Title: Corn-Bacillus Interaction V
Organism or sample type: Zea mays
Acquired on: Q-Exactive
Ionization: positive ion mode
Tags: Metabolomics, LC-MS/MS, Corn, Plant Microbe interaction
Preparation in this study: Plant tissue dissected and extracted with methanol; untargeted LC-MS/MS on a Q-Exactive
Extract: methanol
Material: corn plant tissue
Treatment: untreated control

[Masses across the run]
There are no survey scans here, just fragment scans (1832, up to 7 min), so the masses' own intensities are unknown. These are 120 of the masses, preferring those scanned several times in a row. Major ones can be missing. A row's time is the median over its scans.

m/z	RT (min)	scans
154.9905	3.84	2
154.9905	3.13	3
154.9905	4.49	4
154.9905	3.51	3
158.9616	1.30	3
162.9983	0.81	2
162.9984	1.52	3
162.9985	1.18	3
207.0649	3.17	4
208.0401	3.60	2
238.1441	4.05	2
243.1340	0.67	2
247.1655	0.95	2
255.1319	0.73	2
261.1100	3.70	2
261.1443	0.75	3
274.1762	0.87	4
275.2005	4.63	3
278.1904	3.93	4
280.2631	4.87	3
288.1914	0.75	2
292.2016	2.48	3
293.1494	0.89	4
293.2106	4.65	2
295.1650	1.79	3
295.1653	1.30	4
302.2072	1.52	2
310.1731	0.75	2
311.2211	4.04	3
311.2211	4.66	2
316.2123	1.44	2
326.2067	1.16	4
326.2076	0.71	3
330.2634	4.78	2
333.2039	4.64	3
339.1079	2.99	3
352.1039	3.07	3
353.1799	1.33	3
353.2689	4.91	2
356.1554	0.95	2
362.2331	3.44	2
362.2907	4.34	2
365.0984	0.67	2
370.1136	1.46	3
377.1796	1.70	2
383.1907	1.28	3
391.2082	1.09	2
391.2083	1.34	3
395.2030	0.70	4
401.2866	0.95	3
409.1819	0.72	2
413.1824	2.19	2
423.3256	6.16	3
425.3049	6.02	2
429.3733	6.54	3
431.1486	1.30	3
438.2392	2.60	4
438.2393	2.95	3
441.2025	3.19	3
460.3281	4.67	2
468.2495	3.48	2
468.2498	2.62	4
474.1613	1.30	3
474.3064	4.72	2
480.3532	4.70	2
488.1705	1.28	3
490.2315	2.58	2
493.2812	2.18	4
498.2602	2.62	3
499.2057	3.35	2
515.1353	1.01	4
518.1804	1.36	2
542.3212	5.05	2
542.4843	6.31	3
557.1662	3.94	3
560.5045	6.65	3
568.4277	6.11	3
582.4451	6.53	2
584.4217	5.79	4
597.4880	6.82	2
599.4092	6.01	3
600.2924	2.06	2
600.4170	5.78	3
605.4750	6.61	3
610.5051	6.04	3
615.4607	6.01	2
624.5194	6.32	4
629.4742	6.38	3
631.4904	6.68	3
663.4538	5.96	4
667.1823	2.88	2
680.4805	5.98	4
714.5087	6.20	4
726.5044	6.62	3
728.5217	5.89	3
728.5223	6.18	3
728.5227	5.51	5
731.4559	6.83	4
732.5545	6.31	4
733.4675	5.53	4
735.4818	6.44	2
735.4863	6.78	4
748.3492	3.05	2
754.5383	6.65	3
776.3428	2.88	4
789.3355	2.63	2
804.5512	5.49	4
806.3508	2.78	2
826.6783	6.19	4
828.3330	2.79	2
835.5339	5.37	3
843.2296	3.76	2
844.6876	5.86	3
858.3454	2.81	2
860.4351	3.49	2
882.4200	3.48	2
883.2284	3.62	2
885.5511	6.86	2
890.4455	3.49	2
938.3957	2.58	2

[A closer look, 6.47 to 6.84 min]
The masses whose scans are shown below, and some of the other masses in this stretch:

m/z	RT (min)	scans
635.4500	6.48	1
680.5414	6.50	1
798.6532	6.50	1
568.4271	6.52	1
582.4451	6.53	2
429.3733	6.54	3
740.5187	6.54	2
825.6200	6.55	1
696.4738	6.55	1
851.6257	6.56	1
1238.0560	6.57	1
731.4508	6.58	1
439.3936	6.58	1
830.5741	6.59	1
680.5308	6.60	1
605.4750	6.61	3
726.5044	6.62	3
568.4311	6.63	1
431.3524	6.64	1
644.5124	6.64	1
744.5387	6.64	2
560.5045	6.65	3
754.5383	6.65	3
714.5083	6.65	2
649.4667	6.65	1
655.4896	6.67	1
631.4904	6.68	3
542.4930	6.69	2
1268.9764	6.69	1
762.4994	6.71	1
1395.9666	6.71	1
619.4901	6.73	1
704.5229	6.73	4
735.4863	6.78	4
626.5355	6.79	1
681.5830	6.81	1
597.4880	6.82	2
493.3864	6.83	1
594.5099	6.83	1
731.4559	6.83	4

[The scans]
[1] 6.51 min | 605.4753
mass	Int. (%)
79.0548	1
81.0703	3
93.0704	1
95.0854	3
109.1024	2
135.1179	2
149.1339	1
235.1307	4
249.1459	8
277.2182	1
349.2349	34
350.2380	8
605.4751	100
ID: Tentative composition C35H66NaO6+. Confidence 0.62.

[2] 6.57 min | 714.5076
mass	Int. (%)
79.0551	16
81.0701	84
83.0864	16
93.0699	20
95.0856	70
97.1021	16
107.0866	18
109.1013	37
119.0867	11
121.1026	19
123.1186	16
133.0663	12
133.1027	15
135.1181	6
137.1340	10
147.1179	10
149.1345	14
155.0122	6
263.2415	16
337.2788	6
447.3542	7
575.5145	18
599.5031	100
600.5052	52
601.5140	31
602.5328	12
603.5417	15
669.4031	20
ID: Tentative composition C39H73NO8P+. Confidence 0.83.

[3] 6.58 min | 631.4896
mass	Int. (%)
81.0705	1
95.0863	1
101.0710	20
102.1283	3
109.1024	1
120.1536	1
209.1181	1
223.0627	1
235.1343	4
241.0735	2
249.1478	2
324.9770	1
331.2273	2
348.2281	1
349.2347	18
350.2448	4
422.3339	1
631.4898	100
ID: Tentative composition C37H68NaO6+. A better scan would help confirm this. Confidence 0.88.

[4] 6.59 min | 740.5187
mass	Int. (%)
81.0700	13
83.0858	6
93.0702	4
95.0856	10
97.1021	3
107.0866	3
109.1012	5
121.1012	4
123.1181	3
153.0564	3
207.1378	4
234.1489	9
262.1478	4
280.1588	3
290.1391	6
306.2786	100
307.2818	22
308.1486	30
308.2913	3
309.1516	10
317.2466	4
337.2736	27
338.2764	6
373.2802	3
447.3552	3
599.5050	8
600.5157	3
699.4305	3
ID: Likely LNAPE 18:2/N-18:2, CCCCCC=CCC=CCCCCCCCC(=O)NCCOP(=O)(O)OCC(O)COC(=O)CCCCCCCC=CCC=CCCCCC or a close isomer (C41H74NO8P, [M+H]+). Confidence 0.88. Class: Glycerophospholipids.
Structure candidates for C41H74NO8P [M+H]+, most likely first:
LNAPE 18:2/N-18:2, CCCCCC=CCC=CCCCCCCCC(=O)NCCOP(=O)(O)OCC(O)COC(=O)CCCCCCCC=CCC=CCCCCC 0.34
not listed 0.66

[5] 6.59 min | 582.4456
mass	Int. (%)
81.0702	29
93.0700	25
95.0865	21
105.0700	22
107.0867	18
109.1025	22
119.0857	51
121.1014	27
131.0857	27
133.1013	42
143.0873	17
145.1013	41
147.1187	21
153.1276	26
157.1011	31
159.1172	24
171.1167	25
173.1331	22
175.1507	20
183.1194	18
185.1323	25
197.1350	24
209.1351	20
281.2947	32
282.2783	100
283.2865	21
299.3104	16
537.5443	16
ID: Low-mass fragments fit 157.1011 C12H13+, 145.1013 C11H13+, 133.1013 C10H13+, 119.0857 C9H11+, 81.0702 C6H9+.

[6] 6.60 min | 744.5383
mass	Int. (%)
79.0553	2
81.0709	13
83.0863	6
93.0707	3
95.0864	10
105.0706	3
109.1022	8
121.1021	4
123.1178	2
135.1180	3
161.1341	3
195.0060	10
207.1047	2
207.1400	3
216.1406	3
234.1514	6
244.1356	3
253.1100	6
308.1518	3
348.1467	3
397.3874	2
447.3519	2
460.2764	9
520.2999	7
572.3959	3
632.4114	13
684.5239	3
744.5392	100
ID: Low-mass fragments fit 121.1021 C9H13+, 109.1022 C8H13+, 95.0864 C7H11+, 83.0863 C6H11+, 81.0709 C6H9+.

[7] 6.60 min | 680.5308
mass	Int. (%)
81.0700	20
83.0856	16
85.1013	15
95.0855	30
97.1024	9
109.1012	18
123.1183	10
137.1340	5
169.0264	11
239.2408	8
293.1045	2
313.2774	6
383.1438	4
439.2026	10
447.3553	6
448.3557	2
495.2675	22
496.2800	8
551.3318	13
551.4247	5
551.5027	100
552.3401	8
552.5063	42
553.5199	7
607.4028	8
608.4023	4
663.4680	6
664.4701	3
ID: Low-mass fragments fit 109.1012 C8H13+, 95.0855 C7H11+, 85.1013 C6H13+, 83.0856 C6H11+, 81.0700 C6H9+.

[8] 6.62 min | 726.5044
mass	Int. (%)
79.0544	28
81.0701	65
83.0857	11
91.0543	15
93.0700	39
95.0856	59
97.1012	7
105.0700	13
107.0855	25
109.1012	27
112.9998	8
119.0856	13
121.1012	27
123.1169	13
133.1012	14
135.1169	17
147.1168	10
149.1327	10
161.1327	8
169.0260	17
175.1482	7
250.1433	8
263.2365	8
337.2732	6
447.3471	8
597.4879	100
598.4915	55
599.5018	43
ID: Tentative composition C38H74NNaO8P+. This ion alone may not settle the call. Confidence 0.87.

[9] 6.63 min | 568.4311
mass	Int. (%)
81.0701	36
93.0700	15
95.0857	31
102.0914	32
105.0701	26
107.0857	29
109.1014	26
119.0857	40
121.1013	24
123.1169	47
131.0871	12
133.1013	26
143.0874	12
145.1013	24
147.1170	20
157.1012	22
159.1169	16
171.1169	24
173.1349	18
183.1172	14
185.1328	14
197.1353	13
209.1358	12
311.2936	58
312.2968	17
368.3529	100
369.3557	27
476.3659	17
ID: Low-mass fragments fit 123.1169 C9H15+, 119.0857 C9H11+, 107.0857 C8H11+, 95.0857 C7H11+, 81.0701 C6H9+.

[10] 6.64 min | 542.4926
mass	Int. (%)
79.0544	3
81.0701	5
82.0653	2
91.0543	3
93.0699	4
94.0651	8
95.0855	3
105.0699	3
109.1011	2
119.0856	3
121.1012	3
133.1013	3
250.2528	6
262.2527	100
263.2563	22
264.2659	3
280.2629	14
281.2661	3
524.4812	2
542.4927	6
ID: Ion formula C36H64NO2+; adduct and structure open. Confidence 0.99.

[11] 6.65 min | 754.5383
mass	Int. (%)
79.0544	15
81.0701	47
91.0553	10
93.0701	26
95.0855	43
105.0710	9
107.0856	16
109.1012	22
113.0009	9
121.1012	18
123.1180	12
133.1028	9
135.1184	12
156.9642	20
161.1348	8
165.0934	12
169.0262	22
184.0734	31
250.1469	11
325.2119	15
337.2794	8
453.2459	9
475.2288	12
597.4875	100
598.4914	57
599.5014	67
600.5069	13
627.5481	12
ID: Likely formula C42H76NO8P ([M+H]+, ion C42H77NO8P+). Confidence 0.90. Class: Glycerophospholipids.

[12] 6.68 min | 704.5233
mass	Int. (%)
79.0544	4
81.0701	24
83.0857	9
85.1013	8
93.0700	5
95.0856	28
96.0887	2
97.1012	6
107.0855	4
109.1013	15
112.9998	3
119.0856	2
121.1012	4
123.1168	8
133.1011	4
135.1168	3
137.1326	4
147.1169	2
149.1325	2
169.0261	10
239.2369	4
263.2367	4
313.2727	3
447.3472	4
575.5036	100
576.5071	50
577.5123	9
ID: Likely formula C38H71O8P ([M+NH4]+, ion C38H75NO8P+). Confidence 0.97. Class: Glycerophospholipids.

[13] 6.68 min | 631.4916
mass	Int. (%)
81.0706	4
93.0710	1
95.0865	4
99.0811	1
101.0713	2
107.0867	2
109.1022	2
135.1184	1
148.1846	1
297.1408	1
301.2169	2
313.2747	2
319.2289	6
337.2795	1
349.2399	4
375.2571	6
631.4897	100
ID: Tentative composition C37H68NaO6+.

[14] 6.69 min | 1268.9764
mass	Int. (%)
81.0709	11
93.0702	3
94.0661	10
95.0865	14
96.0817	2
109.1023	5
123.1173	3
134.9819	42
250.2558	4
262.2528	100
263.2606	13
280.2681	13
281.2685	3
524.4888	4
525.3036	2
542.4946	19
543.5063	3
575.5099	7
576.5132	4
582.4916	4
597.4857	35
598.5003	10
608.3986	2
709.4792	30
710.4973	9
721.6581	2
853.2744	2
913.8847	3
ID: Low-mass fragments fit 95.0865 C7H11+, 94.0661 C6H8N+, 81.0709 C6H9+.

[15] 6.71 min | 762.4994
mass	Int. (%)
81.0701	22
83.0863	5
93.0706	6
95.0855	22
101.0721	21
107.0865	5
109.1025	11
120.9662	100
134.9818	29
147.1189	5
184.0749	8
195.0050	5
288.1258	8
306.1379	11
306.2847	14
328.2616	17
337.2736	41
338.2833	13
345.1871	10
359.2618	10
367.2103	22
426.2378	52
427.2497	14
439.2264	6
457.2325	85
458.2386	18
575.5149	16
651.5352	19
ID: Low-mass fragments fit 95.0855 C7H11+, 93.0706 C7H9+, 81.0701 C6H9+.

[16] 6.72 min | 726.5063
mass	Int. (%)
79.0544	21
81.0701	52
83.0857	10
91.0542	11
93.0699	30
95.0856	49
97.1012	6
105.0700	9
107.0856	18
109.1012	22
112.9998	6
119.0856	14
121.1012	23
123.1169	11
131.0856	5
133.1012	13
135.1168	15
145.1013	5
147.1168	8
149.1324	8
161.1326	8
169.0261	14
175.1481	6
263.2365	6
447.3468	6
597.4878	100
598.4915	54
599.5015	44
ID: Tentative composition C38H74NNaO8P+. This ion alone may not settle the call. Confidence 0.86.

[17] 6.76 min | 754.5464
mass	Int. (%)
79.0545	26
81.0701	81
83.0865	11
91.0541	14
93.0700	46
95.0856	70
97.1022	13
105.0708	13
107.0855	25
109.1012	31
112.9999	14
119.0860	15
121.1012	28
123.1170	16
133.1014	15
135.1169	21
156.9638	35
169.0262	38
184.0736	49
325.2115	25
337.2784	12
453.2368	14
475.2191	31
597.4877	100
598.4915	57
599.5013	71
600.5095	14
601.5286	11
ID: Low-mass fragments fit 121.1012 C9H13+, 109.1012 C8H13+, 95.0856 C7H11+, 93.0700 C7H9+, 81.0701 C6H9+.

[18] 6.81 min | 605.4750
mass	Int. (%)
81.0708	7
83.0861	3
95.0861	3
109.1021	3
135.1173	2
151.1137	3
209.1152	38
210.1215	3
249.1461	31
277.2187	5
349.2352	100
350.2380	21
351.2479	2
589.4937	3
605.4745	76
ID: Tentative composition C35H66NaO6+. Confidence 0.62.

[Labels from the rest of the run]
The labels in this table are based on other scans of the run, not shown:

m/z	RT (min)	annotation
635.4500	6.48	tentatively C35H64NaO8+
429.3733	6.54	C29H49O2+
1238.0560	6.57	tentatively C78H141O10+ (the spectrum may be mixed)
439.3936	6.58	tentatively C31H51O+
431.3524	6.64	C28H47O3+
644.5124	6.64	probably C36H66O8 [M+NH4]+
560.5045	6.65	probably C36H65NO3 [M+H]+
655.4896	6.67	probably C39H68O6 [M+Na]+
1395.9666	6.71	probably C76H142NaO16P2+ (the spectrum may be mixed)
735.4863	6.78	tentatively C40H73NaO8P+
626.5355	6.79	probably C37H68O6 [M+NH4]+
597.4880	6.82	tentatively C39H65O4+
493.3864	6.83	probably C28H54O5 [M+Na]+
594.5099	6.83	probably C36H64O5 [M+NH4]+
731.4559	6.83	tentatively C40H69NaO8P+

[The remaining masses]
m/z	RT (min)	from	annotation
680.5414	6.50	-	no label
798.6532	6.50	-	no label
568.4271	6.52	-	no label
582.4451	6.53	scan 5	no label
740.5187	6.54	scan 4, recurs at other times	likely LNAPE 18:2/N-18:2 or an isomer, C41H74NO8P [M+H]+ (perhaps background, or a peak's tail)
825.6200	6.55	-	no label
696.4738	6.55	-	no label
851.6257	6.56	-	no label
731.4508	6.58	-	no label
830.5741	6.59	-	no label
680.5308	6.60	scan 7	no label
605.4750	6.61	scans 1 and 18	tentatively C35H66NaO6+
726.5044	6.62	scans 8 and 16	tentatively C38H74NNaO8P+
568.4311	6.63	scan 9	no label
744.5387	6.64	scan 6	no label
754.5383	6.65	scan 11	probably C42H76NO8P [M+H]+
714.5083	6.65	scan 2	tentatively C39H73NO8P+
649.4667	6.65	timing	probably [M+Na]+ of the molecule that gives 644.5124 (C36H66O8)
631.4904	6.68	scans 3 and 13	tentatively C37H68NaO6+
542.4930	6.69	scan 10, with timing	probably [M+H-H2O]+ of the molecule that gives 560.5045 (C36H65NO3)
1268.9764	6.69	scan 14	no label
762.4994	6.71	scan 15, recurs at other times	no label (perhaps background, or a peak's tail)
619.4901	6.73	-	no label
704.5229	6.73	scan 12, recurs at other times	probably C38H71O8P [M+NH4]+ (perhaps background, or a peak's tail)
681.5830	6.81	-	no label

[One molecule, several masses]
- At 6.64 min, 2 masses probably come from one molecule, C36H66O8: 644.5124 [M+NH4]+ and 649.4667 [M+Na]+.
- At 6.65 min, 2 masses probably come from one molecule, C36H65NO3: 560.5045 [M+H]+ and 542.4930 [M+H-H2O]+.